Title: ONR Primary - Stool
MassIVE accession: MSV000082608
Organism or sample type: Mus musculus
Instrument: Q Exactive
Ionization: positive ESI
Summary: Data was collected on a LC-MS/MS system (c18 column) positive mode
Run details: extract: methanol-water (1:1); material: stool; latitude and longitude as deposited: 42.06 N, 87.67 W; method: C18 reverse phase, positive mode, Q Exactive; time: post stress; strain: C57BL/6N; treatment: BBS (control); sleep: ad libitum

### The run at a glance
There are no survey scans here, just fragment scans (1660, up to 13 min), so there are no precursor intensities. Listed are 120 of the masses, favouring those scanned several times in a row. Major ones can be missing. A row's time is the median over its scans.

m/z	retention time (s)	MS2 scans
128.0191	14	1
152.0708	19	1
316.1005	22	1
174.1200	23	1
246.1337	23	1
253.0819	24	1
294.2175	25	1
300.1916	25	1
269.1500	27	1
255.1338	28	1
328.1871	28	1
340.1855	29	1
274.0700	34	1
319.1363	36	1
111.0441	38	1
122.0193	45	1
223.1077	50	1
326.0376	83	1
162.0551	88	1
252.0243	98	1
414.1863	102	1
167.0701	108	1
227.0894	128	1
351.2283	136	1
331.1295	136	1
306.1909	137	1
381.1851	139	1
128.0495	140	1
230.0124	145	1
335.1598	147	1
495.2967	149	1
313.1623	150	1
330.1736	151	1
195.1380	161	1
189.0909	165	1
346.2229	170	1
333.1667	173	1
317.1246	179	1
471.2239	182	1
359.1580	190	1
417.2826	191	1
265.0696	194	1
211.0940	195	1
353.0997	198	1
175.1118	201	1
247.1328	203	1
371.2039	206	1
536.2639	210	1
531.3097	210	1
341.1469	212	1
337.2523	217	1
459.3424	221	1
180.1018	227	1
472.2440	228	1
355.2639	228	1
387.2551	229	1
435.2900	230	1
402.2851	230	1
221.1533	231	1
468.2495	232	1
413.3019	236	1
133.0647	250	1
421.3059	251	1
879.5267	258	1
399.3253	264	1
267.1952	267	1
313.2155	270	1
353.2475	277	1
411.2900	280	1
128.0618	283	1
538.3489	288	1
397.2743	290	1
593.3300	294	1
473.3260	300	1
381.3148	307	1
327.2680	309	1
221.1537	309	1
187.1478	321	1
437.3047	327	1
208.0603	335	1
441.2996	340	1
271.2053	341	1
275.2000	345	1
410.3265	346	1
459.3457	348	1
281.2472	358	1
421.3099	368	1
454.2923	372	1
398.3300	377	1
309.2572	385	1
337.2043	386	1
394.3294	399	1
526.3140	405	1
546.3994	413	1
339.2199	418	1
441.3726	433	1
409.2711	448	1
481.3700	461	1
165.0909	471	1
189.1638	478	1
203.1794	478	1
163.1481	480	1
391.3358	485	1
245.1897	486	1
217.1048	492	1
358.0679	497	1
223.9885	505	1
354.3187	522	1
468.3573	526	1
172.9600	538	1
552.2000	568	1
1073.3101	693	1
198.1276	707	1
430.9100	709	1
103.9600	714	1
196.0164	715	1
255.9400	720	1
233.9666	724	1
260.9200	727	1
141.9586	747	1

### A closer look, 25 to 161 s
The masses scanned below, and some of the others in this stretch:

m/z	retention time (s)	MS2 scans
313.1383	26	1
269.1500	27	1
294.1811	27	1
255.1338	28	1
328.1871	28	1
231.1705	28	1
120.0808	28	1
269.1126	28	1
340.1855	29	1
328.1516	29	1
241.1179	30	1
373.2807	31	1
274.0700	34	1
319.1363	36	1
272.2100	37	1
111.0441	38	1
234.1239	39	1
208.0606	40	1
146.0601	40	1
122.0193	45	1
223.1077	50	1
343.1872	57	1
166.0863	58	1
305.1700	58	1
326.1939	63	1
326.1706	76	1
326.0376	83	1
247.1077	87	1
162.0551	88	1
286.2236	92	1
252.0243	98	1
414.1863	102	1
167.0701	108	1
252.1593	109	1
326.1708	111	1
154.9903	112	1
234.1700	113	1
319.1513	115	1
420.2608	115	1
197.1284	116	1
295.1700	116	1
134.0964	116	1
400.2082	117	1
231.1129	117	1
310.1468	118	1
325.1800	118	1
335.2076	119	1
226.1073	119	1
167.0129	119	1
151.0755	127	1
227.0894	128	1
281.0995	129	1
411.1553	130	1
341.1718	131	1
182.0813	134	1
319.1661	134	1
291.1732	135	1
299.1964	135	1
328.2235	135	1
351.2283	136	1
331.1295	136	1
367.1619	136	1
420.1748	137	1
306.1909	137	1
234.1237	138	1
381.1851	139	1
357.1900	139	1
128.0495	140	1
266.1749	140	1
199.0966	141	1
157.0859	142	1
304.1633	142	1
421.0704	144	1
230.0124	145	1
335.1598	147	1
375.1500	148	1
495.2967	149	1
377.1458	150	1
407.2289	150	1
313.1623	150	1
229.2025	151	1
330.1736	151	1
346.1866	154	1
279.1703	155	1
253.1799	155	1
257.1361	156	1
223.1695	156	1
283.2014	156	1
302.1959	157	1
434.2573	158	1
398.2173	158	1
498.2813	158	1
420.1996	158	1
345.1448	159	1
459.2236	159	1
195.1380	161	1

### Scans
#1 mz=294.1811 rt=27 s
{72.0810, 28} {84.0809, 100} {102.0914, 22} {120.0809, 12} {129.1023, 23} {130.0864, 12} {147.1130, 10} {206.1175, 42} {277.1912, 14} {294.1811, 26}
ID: Ion formula C15H24N3O3+; adduct and structure open. Confidence 0.99. Likely class: Carboxylic acids and derivatives.

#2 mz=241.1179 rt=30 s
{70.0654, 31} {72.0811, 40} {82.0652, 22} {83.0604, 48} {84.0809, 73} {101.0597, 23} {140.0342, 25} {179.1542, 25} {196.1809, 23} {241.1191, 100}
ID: Ion C11H17N2O4+, likely [M+H]+ of C11H16N2O4; structure open. Confidence 0.72.

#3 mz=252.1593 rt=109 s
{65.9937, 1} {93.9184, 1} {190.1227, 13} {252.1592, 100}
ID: Ion C14H22NO3+, likely [M+H]+ of C14H21NO3; structure open. Confidence 0.79.

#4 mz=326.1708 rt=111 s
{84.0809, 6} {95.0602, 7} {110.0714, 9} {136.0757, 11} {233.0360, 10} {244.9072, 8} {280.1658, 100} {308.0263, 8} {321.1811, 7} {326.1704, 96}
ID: Ion C15H24N3O5+, likely [M+H]+ of C15H23N3O5; structure open. Confidence 0.89.
Candidates for C15H23N3O5 [M+H]+, with the chance of each: O=C(O)CCCCCCCC(=O)NC(Cc1cnc[nH]1)C(=O)O (in silico) 0.15 | something else 0.85

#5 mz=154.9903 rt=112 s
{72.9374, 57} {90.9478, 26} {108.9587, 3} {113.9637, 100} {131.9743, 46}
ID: Reads as inorganic or metal-containing ion. Confidence 0.80.

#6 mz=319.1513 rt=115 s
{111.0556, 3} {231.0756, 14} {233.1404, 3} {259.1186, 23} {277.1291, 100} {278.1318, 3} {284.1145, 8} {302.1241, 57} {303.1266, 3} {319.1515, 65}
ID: Fragment formulas: 302.1241 C14H16N5O3+, 284.1145 C14H14N5O2+, 277.1291 C13H17N4O3+, 259.1186 C13H15N4O2+, 231.0756 C12H11N2O3+. Tentative composition C14H19N6O3+. Confidence 0.77.

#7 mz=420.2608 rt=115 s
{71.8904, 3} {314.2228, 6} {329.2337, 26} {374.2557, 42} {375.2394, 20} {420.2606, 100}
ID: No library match. No confident formula. Precursor loses CH3NO to 375.2394, CH2O2 to 374.2557.

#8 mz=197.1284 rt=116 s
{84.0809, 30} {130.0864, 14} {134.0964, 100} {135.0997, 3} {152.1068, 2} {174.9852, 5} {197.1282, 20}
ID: Assigned ions: 134.0964 C9H12N+, 130.0864 C6H12NO2+, 84.0809 C5H10N+. Likely alpha-Amino-1H-pyrrole-1-hexanoic acid, NC(CCCCn1cccc1)C(=O)O (C10H16N2O2, [M+H]+). Confidence 0.72.
Candidates for C10H16N2O2 [M+H]+, with the chance of each: alpha-Amino-1H-pyrrole-1-hexanoic acid, NC(CCCCn1cccc1)C(=O)O 0.72 | something else 0.28

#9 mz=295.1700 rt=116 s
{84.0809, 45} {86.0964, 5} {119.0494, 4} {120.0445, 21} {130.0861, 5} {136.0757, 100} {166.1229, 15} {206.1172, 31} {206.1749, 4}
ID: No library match. No confident formula. Low-mass fragments fit 84.0809 C5H10N+. Often a marker: 84.0809 (lysine or pipecolate immonium); isomers are possible.

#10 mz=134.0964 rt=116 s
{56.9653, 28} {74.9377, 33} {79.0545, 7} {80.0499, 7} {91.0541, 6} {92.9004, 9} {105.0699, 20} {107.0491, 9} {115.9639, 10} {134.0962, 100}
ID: Ion formula C9H12N+; adduct and structure open. May be an in-source fragment.

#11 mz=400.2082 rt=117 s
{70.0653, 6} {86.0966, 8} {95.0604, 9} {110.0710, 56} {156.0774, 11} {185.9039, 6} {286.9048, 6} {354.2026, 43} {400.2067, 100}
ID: Tentative composition C18H30N3O7+. Another ion of the same compound would help confirm this. Confidence 0.59.

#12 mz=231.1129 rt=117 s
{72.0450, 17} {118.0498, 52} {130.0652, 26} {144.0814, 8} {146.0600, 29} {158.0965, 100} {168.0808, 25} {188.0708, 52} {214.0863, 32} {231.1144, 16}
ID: Likely Tetrahydroharman-3-carboxylic acid, CC1NC(C(=O)O)Cc2c1[nH]c1ccccc21 (C13H14N2O2, [M+H]+). Confidence 0.86. Likely class: Harmala alkaloids.
Candidates for C13H14N2O2 [M+H]+, with the chance of each: Tetrahydroharman-3-carboxylic acid, CC1NC(C(=O)O)Cc2c1[nH]c1ccccc21 0.86 | something else 0.14

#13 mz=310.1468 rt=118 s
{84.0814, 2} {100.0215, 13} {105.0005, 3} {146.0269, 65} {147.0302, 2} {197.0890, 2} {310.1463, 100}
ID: Tentative composition C16H24NO3S+. This scan alone may not settle the call. Confidence 0.76.

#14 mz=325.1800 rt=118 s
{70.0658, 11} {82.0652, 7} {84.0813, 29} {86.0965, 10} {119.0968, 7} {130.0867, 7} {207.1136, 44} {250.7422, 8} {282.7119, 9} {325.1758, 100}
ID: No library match. No confident formula. Low-mass fragments fit 130.0867 C6H12NO2+, 86.0965 C5H12N+, 84.0813 C5H10N+, 82.0652 C5H8N+, 70.0658 C4H8N+. Often a marker: 86.0965 (leucine or isoleucine immonium), 84.0813 (lysine or pipecolate immonium), 70.0658 (proline immonium); isomers are possible.

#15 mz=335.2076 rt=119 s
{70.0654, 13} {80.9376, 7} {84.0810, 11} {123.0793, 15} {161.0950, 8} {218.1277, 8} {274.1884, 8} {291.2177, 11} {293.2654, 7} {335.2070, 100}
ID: Ion C17H27N4O3+, likely [M+H]+ of C17H26N4O3; structure open. This scan alone may not settle the call. Confidence 0.71.

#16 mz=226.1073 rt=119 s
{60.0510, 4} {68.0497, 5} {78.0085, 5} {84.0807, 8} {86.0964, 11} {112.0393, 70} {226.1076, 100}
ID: Tentative composition C11H16NO4+. Confidence 0.66.

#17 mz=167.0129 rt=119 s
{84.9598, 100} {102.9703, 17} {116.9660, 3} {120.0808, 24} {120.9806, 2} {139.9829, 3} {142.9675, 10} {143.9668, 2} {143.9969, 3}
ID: Reads as calcium adduct ion (CaC5H7N2O2+). Confidence 0.86.

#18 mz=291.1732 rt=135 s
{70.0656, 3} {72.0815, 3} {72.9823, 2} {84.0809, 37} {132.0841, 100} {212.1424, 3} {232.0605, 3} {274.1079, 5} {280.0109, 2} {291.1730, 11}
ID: Ion C13H27N2O3S+, likely [M+H]+ of C13H26N2O3S; structure open. This scan alone may not settle the call. Confidence 0.89.

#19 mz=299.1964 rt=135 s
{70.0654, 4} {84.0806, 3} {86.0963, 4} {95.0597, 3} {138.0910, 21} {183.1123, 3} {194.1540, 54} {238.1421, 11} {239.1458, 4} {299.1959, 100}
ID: Tentative composition C15H27N2O4+. Confidence 0.89.

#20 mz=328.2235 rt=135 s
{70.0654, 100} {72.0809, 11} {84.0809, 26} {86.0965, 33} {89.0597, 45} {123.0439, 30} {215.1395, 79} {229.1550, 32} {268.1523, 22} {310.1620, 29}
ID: Ion C16H30N3O4+, likely [M+H]+ of C16H29N3O4; structure open. Confidence 0.95.
Candidates for C16H29N3O4 [M+H]+, with the chance of each: Ile-Pro-Val, CCC(C)C(N)C(=O)N1CCCC1C(=O)NC(C(=O)O)C(C)C 0.13 | something else 0.87

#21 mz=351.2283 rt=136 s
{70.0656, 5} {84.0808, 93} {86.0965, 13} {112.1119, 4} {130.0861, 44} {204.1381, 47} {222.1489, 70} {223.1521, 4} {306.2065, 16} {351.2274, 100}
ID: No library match. Ranked ion formulas (unconfirmed): C19H31N2O4+, score 0.66. Top candidate: [M+H]+ of C19H30N2O4. Assuming C19H31N2O4+: assigned ions: 222.1489 C13H20NO2+, 84.0808 C5H10N+. Precursor loses CH3NO to 306.2065.

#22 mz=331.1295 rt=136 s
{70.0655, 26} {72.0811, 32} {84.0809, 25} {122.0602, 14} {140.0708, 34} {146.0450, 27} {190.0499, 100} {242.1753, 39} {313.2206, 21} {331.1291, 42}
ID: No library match. No confident formula. Low-mass fragments fit 146.0450 C5H8NO4+, 140.0708 C7H10NO2+, 84.0809 C5H10N+, 72.0811 C4H10N+, 70.0655 C4H8N+. Often a marker: 84.0809 (lysine or pipecolate immonium), 70.0655 (proline immonium); isomers are possible.

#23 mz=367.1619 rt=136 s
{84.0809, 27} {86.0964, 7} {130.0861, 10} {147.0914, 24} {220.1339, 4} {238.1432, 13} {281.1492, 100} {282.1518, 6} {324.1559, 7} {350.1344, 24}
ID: Tentative composition C16H23N4O6+. This scan alone may not settle the call. Confidence 0.78.

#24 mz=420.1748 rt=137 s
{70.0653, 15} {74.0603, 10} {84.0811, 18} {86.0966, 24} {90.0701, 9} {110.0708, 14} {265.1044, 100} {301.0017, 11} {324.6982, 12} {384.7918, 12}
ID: Tentative composition C16H32NNaO8P+. Another ion of the same compound would help confirm this. Confidence 0.52.

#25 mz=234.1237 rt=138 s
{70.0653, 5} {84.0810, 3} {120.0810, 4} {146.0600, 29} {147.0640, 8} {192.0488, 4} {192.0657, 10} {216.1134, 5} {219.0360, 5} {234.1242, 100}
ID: Ion formula C12H16N3O2+; adduct and structure open. This scan alone may not settle the call. Confidence 0.95.

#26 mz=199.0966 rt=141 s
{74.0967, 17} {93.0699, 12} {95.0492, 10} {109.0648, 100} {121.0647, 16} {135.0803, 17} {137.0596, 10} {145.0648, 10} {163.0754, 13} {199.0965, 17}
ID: Ion formula C10H15O4+; adduct and structure open. Confidence 0.99.
Candidates for C10H14O4 [M+H]+, with the chance of each: 2-(hydroxymethyl)-5-(5-methylfuran-2-yl)oxolan-3-ol, Cc1ccc(C2CC(O)C(CO)O2)o1 0.22 | something else 0.78

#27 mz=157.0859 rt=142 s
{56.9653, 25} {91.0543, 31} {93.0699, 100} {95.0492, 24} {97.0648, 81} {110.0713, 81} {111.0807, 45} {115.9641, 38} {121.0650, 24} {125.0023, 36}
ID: Fragments: 121.0650 C8H9O+, 111.0807 C7H11O+, 97.0648 C6H9O+, 95.0492 C6H7O+, 93.0699 C7H9+, 91.0543 C7H7+. Ion formula C8H13O3+; adduct and structure open. Confidence 1.00.
Candidates for C8H12O3 [M+H]+, with the chance of each: Leptosphaerone C, CC1=CC(=O)C(C)(O)C(O)C1 0.07 | 4-hydroxy-4-methyl-6-oxabicyclo[3.2.1]octan-7-one, CC1(O)CCC2CC1OC2=O 0.04 | something else 0.89

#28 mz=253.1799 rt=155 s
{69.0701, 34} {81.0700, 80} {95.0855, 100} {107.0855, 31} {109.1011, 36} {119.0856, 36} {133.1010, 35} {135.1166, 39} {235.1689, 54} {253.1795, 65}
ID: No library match. No confident formula. Precursor loses H2O to 235.1689. Low-mass fragments fit 135.1166 C10H15+, 119.0856 C9H11+, 109.1011 C8H13+, 95.0855 C7H11+, 81.0700 C6H9+.

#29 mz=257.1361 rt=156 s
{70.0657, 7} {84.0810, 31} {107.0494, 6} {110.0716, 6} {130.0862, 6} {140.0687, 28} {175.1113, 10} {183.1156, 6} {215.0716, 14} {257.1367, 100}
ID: Tentative composition C16H18NO2+. The selected precursor is its M+1 isotope peak.

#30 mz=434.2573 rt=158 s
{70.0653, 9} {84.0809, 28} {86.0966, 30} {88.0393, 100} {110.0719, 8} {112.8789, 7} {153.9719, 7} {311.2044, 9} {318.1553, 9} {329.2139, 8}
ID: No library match. Ranked ion formulas (unconfirmed): C21H40NO6S+, score 0.32. Low-mass fragments fit 88.0393 C3H6NO2+, 86.0966 C5H12N+, 84.0809 C5H10N+, 70.0653 C4H8N+. Often a marker: 86.0966 (leucine or isoleucine immonium), 84.0809 (lysine or pipecolate immonium); isomers are possible.

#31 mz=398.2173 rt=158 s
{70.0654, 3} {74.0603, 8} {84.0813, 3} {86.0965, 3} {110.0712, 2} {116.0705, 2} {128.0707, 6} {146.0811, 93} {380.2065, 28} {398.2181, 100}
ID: Tentative composition C20H32NO7+. Another ion of the same compound would help confirm this. Confidence 0.62.

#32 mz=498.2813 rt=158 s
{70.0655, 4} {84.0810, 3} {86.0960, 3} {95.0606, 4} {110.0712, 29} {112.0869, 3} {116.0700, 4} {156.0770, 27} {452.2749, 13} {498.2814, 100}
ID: Tentative composition C24H40N3O8+. Confidence 0.72. Likely class: Carboxylic acids and derivatives. This scan alone may not settle the call.

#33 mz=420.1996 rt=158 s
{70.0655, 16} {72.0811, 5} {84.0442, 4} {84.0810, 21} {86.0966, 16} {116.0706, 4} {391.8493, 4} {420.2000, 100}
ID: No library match. Ranked ion formulas (unconfirmed): C22H30NO7+, score 0.19. Low-mass fragments fit 116.0706 C5H10NO2+, 86.0966 C5H12N+, 84.0810 C5H10N+, 72.0811 C4H10N+, 70.0655 C4H8N+. Often a marker: 86.0966 (leucine or isoleucine immonium), 84.0810 (lysine or pipecolate immonium), 70.0655 (proline immonium); isomers are possible.

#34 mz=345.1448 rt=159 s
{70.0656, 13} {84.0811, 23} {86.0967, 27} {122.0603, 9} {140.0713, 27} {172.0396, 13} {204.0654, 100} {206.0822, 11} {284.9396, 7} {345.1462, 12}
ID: Tentative composition C18H21N2O5+. Another ion of the same compound would help confirm this. Confidence 0.53.

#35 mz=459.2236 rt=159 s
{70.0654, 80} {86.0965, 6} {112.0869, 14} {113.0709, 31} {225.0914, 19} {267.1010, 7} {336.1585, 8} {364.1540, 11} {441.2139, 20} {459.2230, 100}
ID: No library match. Ranked ion formulas (unconfirmed): C23H31N4O6+, score 0.81. Top candidate: [M+H]+ of C23H30N4O6. Precursor loses H2O to 441.2139. Low-mass fragments fit 113.0709 C5H9N2O+, 112.0869 C5H10N3+, 86.0965 C5H12N+, 70.0654 C4H8N+. Often a marker: 70.0654 (proline immonium); isomers are possible.

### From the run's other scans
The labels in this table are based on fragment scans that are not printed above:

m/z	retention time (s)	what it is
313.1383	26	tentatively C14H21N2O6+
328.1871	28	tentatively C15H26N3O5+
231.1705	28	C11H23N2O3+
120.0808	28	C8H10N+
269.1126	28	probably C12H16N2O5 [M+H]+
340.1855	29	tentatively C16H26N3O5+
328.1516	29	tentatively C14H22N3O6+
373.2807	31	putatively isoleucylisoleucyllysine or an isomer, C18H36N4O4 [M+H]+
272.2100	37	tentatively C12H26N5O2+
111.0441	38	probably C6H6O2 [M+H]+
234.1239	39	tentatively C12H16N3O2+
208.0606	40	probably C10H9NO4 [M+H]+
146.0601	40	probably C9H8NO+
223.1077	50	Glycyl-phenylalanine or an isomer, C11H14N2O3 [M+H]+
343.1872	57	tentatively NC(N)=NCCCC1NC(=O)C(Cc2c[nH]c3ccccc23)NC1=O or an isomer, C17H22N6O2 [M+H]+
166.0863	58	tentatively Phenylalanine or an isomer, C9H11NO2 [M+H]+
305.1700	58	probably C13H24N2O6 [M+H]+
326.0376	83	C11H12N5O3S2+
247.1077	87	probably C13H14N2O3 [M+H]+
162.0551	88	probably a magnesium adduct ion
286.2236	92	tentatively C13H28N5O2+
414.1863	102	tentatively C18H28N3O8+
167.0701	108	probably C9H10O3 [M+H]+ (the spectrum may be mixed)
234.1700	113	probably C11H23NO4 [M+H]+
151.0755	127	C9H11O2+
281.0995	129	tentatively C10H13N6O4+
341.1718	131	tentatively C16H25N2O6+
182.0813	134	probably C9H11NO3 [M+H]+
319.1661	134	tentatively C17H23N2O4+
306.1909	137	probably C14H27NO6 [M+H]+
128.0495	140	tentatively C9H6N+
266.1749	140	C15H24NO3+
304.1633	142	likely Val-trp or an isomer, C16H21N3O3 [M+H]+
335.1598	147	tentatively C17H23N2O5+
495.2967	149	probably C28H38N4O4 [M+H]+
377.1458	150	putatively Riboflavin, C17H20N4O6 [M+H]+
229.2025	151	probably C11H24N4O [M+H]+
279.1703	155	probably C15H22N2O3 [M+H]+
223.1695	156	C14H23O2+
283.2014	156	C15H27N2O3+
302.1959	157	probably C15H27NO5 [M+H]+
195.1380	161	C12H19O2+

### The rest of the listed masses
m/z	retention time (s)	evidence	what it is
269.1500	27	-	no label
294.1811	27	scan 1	C15H24N3O3+
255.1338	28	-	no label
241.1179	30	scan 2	probably C11H16N2O4 [M+H]+
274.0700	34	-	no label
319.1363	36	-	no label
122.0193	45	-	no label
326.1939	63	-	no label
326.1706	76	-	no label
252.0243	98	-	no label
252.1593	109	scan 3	probably C14H21NO3 [M+H]+
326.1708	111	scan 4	probably C15H23N3O5 [M+H]+
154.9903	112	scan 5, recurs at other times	probably an inorganic or metal-containing ion (perhaps background, or a peak's tail)
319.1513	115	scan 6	tentatively C14H19N6O3+
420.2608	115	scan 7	no label
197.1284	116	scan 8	likely alpha-Amino-1H-pyrrole-1-hexanoic acid, C10H16N2O2 [M+H]+
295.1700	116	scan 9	no label
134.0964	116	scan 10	probably C9H12N+
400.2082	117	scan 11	tentatively C18H30N3O7+
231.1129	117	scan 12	likely Tetrahydroharman-3-carboxylic acid, C13H14N2O2 [M+H]+
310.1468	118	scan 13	tentatively C16H24NO3S+
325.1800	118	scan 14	no label
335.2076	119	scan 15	probably C17H26N4O3 [M+H]+
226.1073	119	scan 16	tentatively C11H16NO4+
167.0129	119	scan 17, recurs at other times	probably a calcium adduct ion (perhaps background, or a peak's tail)
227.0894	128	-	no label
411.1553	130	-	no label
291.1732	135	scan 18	probably C13H26N2O3S [M+H]+
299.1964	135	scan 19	tentatively C15H27N2O4+
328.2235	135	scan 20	probably C16H29N3O4 [M+H]+
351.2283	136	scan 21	no label
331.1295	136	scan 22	no label
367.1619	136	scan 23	tentatively C16H23N4O6+
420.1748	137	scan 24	tentatively C16H32NNaO8P+
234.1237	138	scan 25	probably C12H16N3O2+
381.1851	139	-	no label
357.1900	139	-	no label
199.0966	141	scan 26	C10H15O4+
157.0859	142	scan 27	C8H13O3+
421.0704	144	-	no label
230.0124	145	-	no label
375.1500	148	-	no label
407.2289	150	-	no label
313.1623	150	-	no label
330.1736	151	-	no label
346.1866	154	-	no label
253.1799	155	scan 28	no label
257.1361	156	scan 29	perhaps an isotope peak of C16H18NO2+
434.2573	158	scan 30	no label
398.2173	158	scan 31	tentatively C20H32NO7+
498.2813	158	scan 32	tentatively C24H40N3O8+
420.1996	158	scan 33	no label
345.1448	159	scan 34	tentatively C18H21N2O5+
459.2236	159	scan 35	no label